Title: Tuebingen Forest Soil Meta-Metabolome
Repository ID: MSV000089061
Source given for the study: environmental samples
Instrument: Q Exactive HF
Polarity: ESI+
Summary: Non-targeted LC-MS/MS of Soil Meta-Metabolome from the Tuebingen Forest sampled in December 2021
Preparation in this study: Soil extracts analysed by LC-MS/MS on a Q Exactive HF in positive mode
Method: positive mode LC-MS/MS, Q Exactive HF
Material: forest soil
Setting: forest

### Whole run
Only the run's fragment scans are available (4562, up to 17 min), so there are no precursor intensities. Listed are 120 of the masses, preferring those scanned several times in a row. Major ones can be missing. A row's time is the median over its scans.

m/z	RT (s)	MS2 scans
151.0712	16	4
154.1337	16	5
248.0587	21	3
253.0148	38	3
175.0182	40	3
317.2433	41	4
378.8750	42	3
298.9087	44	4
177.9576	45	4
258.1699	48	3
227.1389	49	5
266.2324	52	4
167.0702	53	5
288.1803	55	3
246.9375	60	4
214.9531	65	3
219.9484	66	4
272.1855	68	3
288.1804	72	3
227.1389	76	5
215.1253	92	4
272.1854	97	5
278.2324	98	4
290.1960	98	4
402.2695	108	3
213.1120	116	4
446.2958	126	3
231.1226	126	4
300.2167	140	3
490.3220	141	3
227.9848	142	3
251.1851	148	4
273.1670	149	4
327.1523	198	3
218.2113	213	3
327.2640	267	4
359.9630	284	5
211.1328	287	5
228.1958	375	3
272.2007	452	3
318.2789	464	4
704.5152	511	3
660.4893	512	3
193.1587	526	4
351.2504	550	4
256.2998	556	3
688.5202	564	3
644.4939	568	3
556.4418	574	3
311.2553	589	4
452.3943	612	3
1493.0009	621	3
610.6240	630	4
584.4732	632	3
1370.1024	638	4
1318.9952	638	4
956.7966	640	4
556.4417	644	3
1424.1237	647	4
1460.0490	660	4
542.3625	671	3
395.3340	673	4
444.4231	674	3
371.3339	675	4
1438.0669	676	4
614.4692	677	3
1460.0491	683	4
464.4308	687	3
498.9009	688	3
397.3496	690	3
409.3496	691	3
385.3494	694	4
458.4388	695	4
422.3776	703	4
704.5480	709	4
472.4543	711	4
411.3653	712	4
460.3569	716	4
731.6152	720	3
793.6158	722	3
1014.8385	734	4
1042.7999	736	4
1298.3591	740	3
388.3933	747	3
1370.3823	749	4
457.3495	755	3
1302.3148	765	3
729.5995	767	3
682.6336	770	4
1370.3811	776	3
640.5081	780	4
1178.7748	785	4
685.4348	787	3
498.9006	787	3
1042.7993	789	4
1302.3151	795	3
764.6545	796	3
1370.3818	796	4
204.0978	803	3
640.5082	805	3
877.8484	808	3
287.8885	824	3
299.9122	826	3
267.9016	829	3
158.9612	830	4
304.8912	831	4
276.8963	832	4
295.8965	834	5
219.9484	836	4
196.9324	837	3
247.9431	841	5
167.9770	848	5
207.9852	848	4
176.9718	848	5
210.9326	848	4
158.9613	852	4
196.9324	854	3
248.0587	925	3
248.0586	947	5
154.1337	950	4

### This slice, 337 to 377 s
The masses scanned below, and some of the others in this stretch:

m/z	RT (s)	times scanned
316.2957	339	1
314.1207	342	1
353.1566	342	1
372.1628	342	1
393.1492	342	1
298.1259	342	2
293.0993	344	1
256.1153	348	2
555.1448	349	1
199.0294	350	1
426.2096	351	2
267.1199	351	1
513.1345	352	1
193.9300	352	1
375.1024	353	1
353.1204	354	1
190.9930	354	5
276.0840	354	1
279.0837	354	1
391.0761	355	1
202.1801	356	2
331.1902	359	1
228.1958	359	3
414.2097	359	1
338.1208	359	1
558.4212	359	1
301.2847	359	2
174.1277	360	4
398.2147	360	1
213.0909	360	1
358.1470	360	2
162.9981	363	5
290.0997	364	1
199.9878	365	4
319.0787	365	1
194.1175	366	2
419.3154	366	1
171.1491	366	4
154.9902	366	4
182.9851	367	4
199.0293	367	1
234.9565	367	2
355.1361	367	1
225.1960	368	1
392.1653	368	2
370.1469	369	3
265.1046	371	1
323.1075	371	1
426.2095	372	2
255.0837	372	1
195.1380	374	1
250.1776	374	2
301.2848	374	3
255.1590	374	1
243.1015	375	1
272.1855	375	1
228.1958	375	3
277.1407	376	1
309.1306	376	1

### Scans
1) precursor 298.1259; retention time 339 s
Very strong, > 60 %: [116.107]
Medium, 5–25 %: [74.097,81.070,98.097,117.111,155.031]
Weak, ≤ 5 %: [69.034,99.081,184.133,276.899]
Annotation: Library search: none. Tentative formulas, best first: C18H20NOS+, score 0.57; C12H21NNaO6+, score 0.08. Top candidate: [M+H]+ of C18H19NOS. If C18H20NOS+: assigned product ions: 116.107 C6H14NO+, 99.081 C6H11O+, 98.097 C6H12N+, 81.070 C6H9+, 74.097 C4H12N+.

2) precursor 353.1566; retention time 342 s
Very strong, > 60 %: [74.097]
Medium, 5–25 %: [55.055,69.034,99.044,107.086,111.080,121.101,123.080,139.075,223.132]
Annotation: Ion formula probably C16H26NaO7+. This ion alone may not settle the call. Much of the strong signal is not assigned to this ion.

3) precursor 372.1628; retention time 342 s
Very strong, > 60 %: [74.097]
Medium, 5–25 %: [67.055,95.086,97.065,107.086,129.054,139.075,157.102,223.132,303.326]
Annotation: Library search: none. Tentative formulas, best first: C15H27NNaO8+, score 0.13. By mass alone: 157.102 C12H13+, 107.086 C8H11+, 97.065 C6H9O+, 95.086 C7H11+, 74.097 C4H12N+, 67.055 C5H7+.

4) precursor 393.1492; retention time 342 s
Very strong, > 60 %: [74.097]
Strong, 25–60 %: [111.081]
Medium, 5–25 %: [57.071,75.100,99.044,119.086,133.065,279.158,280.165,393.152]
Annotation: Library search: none. Formula: undetermined. By mass alone: 133.065 C9H9O+, 119.086 C9H11+, 111.081 C7H11O+, 99.044 C5H7O2+, 74.097 C4H12N+.

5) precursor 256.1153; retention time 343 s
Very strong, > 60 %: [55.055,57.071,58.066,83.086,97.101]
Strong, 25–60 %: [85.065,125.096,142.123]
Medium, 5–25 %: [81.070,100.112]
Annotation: Ion formula probably C10H19NNaO5+. The call may need more than this one scan.
Annotated peaks:
142.123 = C8H16NO+ (C2H3NaO4 lost)
125.096 = C8H13O+ (C2H6NNaO4 lost)
100.112 = C6H14N+ (C4H5NaO5 lost)
97.101 = C7H13+ (C3H6NNaO5 lost)
85.065 = C5H9O+ (C5H10NNaO4 lost)
83.086 = C6H11+ (C4H8NNaO5 lost)
81.070 = C6H9+ (C4H10NNaO5 lost)
58.066 = C3H8N+ (C7H11NaO5 lost)
57.071 = C4H9+ (C6H10NNaO5 lost)
55.055 = C4H7+

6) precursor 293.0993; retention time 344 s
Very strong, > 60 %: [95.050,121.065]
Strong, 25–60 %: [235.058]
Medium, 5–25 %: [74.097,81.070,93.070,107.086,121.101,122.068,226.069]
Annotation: Ion formula probably C13H18NaO6+.
Annotated peaks:
235.058 = C10H12NaO5+ (C3H6O lost)
121.101 = C9H13+ (C4H5NaO6 lost)
121.065 = C8H9O+ (C5H9NaO5 lost)
107.086 = C8H11+ (C5H7NaO6 lost)
95.050 = C6H7O+ (C7H11NaO5 lost)
93.070 = C7H9+
81.070 = C6H9+

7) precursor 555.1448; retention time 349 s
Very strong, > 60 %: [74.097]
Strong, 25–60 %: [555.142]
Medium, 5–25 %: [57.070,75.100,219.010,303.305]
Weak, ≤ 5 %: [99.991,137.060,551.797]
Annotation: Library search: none. Tentative formulas, best first: C23H27N2O14+, score 0.24. By mass alone: 74.097 C4H12N+, 57.070 C4H9+.

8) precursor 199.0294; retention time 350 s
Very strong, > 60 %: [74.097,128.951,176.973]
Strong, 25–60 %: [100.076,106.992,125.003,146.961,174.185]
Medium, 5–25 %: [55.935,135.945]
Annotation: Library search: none. Formula: undetermined.

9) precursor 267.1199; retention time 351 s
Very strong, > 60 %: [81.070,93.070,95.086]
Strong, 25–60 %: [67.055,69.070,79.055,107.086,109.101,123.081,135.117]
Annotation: Composition C12H20NaO5+; not identified further. This ion alone may not settle the call.
Annotated peaks:
135.117 = C10H15+ (C2H5NaO5 lost)
123.081 = C8H11O+ (C4H9NaO4 lost)
109.101 = C8H13+ (C4H7NaO5 lost)
107.086 = C8H11+ (C4H9NaO5 lost)
95.086 = C7H11+ (C5H9NaO5 lost)
93.070 = C7H9+ (C5H11NaO5 lost)
81.070 = C6H9+ (C6H11NaO5 lost)
79.055 = C6H7+ (C6H13NaO5 lost)
69.070 = C5H9+ (C7H11NaO5 lost)
67.055 = C5H7+

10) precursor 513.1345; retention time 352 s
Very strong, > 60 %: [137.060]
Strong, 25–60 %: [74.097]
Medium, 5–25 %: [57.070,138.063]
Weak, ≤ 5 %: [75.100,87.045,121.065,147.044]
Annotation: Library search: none. Formula: undetermined. By mass alone: 74.097 C4H12N+, 57.070 C4H9+.

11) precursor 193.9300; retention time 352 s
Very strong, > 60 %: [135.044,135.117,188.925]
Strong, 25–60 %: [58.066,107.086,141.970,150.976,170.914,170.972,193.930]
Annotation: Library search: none. Formula: undetermined.

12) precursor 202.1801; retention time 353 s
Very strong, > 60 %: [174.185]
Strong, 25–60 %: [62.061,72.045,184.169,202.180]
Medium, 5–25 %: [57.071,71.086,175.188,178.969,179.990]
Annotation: Composition C11H24NO2+; not identified further. This scan alone may not settle the call.
Annotated peaks:
202.180 = C11H24NO2+ precursor
184.169 = C11H22NO+ (H2O lost)
174.185 = C10H24NO+ (CO lost)
72.045 = C3H6NO+ (C8H18O lost)
71.086 = C5H11+ (C6H13NO2 lost)
62.061 = C2H8NO+ (C9H16O lost)
57.071 = C4H9+ (C7H15NO2 lost)

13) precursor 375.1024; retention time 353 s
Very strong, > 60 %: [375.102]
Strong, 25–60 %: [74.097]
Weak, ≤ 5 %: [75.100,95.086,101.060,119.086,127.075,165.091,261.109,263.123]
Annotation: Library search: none. Tentative formulas, best first: C14H19N2O10+, score 0.16. By mass alone: 127.075 C7H11O2+, 119.086 C9H11+, 101.060 C5H9O2+, 95.086 C7H11+, 74.097 C4H12N+.

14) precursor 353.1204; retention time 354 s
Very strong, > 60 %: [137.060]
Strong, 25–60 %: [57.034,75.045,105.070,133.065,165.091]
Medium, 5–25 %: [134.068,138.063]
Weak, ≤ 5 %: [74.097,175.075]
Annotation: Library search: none. Formula: undetermined. By mass alone: 133.065 C9H9O+, 105.070 C8H9+, 75.045 C3H7O2+.

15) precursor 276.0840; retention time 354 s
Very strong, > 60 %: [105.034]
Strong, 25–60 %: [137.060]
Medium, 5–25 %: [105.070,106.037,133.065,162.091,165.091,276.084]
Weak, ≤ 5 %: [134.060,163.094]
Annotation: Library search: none. Tentative formulas, best first: C12H15NNaO5+, score 0.19. By mass alone: 133.065 C9H9O+, 105.070 C8H9+.

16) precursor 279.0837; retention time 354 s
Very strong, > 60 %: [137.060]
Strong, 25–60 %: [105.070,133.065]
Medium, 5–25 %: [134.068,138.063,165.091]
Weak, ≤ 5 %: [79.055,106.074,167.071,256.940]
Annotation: Ion formula probably C12H16NaO6+.
Annotated peaks:
165.091 = C10H13O2+ (C2H3NaO4 lost)
137.060 = C8H9O2+ (C4H7NaO4 lost)
133.065 = C9H9O+ (C3H7NaO5 lost)
105.070 = C8H9+ (C4H7NaO6 lost)

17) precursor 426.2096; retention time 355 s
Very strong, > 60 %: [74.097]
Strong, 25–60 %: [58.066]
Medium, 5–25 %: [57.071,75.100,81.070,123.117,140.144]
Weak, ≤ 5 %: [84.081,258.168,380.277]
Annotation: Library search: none. Formula: undetermined. By mass alone: 140.144 C9H18N+, 123.117 C9H15+, 81.070 C6H9+, 74.097 C4H12N+, 57.071 C4H9+.

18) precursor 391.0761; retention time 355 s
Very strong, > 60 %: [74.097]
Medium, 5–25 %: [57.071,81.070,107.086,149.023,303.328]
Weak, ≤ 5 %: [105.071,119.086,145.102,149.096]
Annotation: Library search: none. Formula: undetermined. By mass alone: 107.086 C8H11+, 81.070 C6H9+, 74.097 C4H12N+.

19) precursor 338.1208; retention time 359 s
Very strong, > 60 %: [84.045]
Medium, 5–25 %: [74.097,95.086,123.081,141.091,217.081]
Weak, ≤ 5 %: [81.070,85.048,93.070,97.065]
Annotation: Likely formula C14H21NO7 ([M+Na]+, ion C14H21NNaO7+). This scan alone may not settle the call.
Annotated peaks:
141.091 = C8H13O2+ (C6H8NNaO5 lost)
123.081 = C8H11O+
97.065 = C6H9O+
95.086 = C7H11+
93.070 = C7H9+
84.045 = C4H6NO+
81.070 = C6H9+
74.097 = C4H12N+

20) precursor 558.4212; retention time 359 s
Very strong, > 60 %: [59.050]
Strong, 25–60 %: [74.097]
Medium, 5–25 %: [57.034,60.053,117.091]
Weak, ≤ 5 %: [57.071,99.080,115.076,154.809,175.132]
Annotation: Composition C27H60NO10+; not identified further. Likely class: Organooxygen compounds.
Annotated peaks:
117.091 = C6H13O2+
59.050 = C3H7O+
57.034 = C3H5O+

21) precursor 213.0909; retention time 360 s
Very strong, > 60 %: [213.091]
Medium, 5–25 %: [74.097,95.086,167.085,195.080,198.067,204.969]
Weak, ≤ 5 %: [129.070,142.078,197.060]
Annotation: Composition C14H13O2+; not identified further.

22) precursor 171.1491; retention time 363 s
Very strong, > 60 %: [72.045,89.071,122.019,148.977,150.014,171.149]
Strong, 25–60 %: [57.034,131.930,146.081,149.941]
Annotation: Composition C9H19N2O+; not identified further. Much of the strong signal is not assigned to this ion.

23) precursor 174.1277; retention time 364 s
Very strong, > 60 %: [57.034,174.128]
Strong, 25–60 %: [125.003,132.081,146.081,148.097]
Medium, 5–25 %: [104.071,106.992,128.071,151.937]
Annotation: Ion formula probably C12H16N+. Much of the strong signal is not assigned to this ion.

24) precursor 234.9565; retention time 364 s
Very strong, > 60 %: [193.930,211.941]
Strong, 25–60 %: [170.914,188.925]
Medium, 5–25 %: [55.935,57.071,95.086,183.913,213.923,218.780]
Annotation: Probably not a sample metabolite as such: iron adduct ion, FeC5H8N2O3Cl+.

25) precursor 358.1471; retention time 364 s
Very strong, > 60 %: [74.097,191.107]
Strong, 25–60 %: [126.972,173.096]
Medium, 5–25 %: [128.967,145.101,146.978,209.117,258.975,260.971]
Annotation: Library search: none. Formula: undetermined. By mass alone: 74.097 C4H12N+.

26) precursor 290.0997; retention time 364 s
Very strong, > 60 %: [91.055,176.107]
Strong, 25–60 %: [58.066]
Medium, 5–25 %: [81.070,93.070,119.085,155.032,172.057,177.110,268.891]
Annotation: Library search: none. Formula: undetermined. By mass alone: 119.085 C9H11+, 93.070 C7H9+, 91.055 C7H7+, 81.070 C6H9+, 58.066 C3H8N+.

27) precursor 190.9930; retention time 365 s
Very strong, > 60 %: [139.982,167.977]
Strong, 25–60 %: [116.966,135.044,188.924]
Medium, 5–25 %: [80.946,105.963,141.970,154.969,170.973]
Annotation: Reads as inorganic or metal-containing ion.

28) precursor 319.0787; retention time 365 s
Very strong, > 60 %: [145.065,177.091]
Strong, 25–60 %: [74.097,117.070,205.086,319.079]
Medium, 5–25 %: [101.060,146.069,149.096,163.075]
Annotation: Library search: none. Formula: undetermined. By mass alone: 145.065 C10H9O+, 117.070 C9H9+, 101.060 C5H9O2+, 74.097 C4H12N+.

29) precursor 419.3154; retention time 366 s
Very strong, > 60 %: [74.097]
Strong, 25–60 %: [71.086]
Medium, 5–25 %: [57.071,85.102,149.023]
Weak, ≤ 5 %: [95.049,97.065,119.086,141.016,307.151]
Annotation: Likely formula C26H42O4 ([M+H]+, ion C26H43O4+). Much of the strong signal is not assigned to this ion.

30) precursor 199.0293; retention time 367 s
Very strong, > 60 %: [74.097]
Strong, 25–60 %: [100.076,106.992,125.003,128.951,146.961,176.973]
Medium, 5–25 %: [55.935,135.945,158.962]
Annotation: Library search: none. Formula: undetermined.

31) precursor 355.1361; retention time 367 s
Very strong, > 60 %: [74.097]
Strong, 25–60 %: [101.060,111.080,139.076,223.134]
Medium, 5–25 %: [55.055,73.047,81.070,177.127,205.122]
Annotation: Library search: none. Formula: undetermined. By mass alone: 111.080 C7H11O+, 101.060 C5H9O2+, 81.070 C6H9+, 74.097 C4H12N+, 55.055 C4H7+.

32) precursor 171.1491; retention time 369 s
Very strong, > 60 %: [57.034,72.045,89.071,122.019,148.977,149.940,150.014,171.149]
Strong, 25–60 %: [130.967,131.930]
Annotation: Composition C9H19N2O+; not identified further. Much of the strong signal is not assigned to this ion.

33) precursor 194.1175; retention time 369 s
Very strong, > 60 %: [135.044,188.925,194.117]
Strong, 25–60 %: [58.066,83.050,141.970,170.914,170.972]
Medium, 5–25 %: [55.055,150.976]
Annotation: Likely formula C11H15NO2 ([M+H]+, ion C11H16NO2+).
Annotated peaks:
194.117 = C11H16NO2+ precursor
135.044 = C8H7O2+ (C3H9N lost)
83.050 = C5H7O+ (C6H9NO lost)
58.066 = C3H8N+ (C8H8O2 lost)
55.055 = C4H7+ (C7H9NO2 lost)

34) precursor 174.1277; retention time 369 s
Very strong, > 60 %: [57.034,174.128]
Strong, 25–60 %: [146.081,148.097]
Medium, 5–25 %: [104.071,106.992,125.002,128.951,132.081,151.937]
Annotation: Ion formula probably C12H16N+. Much of the strong signal is not assigned to this ion.

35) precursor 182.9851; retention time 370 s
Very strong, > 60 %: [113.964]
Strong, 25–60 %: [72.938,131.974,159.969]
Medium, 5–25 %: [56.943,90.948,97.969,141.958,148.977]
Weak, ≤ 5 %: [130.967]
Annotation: Reads as inorganic or metal-containing ion.

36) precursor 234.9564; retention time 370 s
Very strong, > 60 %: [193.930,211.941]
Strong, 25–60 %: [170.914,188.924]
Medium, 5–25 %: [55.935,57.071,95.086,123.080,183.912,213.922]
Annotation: Probably not a sample metabolite as such: iron adduct ion, FeC5H8N2O3Cl+.

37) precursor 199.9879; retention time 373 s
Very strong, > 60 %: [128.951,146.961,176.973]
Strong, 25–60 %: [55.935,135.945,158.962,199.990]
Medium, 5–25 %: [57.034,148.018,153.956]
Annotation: Reads as inorganic or metal-containing ion.

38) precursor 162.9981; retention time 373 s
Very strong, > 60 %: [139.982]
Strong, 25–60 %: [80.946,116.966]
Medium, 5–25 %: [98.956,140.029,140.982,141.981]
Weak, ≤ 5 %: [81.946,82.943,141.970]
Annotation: Reads as inorganic or metal-containing ion.

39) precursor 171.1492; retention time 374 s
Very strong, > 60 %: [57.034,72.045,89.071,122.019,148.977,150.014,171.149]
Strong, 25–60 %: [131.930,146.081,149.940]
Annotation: Composition C9H19N2O+; not identified further. Much of the strong signal is not assigned to this ion.

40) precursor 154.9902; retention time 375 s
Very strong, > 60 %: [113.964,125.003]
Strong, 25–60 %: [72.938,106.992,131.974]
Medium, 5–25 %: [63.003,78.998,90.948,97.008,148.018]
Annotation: Probably not a sample metabolite as such: iron adduct ion, FeC4H7N2O+.

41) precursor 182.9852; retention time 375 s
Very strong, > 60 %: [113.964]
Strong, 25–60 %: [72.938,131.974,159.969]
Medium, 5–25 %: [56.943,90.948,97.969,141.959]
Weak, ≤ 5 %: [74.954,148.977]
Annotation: Reads as inorganic or metal-containing ion.

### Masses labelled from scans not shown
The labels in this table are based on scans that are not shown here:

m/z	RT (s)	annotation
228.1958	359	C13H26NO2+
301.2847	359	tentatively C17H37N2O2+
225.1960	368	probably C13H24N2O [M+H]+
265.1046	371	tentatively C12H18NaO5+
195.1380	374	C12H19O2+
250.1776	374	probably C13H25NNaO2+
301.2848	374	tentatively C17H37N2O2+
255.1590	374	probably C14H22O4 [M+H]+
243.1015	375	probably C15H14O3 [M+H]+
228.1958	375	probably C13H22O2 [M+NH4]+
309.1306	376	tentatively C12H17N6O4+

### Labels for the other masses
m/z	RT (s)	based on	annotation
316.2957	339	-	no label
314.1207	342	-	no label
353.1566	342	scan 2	tentatively C16H26NaO7+ (the spectrum may be mixed)
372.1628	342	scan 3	no label
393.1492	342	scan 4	no label
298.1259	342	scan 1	no label
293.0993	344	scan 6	tentatively C13H18NaO6+
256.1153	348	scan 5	tentatively C10H19NNaO5+
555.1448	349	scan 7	no label
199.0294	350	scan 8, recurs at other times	no label (perhaps background, or a peak's tail)
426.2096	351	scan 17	no label
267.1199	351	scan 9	probably C12H20NaO5+
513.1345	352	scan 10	no label
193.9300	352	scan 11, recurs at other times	no label (perhaps background, or a peak's tail)
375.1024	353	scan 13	no label
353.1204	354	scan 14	no label
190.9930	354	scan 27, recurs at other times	probably an inorganic or metal-containing ion (perhaps background, or a peak's tail)
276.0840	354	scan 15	no label
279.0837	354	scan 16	tentatively C12H16NaO6+
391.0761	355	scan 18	no label
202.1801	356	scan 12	probably C11H24NO2+
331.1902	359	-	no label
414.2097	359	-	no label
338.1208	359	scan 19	probably C14H21NO7 [M+Na]+
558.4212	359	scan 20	C27H60NO10+
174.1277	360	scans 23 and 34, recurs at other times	tentatively C12H16N+ (the spectrum may be mixed) (perhaps background, or a peak's tail)
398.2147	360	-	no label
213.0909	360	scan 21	probably C14H13O2+
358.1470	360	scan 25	no label
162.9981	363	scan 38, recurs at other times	probably an inorganic or metal-containing ion (perhaps background, or a peak's tail)
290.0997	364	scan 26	no label
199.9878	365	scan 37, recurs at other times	probably an inorganic or metal-containing ion (perhaps background, or a peak's tail)
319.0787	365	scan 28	no label
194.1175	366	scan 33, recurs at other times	probably C11H15NO2 [M+H]+ (perhaps background, or a peak's tail)
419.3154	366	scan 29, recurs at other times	probably C26H42O4 [M+H]+ (the spectrum may be mixed) (perhaps background, or a peak's tail)
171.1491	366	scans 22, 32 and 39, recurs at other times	probably C9H19N2O+ (the spectrum may be mixed) (perhaps background, or a peak's tail)
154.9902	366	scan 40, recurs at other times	probably an iron adduct ion (perhaps background, or a peak's tail)
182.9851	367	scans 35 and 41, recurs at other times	probably an inorganic or metal-containing ion (perhaps background, or a peak's tail)
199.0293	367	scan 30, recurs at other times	no label (perhaps background, or a peak's tail)
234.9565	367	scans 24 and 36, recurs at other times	probably an iron adduct ion (perhaps background, or a peak's tail)
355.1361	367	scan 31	no label
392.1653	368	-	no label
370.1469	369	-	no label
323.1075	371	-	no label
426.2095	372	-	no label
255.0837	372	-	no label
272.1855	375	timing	probably [M+NH4]+ of the molecule that gives 255.1590 (C14H22O4)
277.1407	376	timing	probably [M+Na]+ of the molecule that gives 255.1590 (C14H22O4)

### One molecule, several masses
- At 374 s, 3 masses probably come from one molecule, C14H22O4: 255.1590 [M+H]+, 277.1407 [M+Na]+ and 272.1855 [M+NH4]+.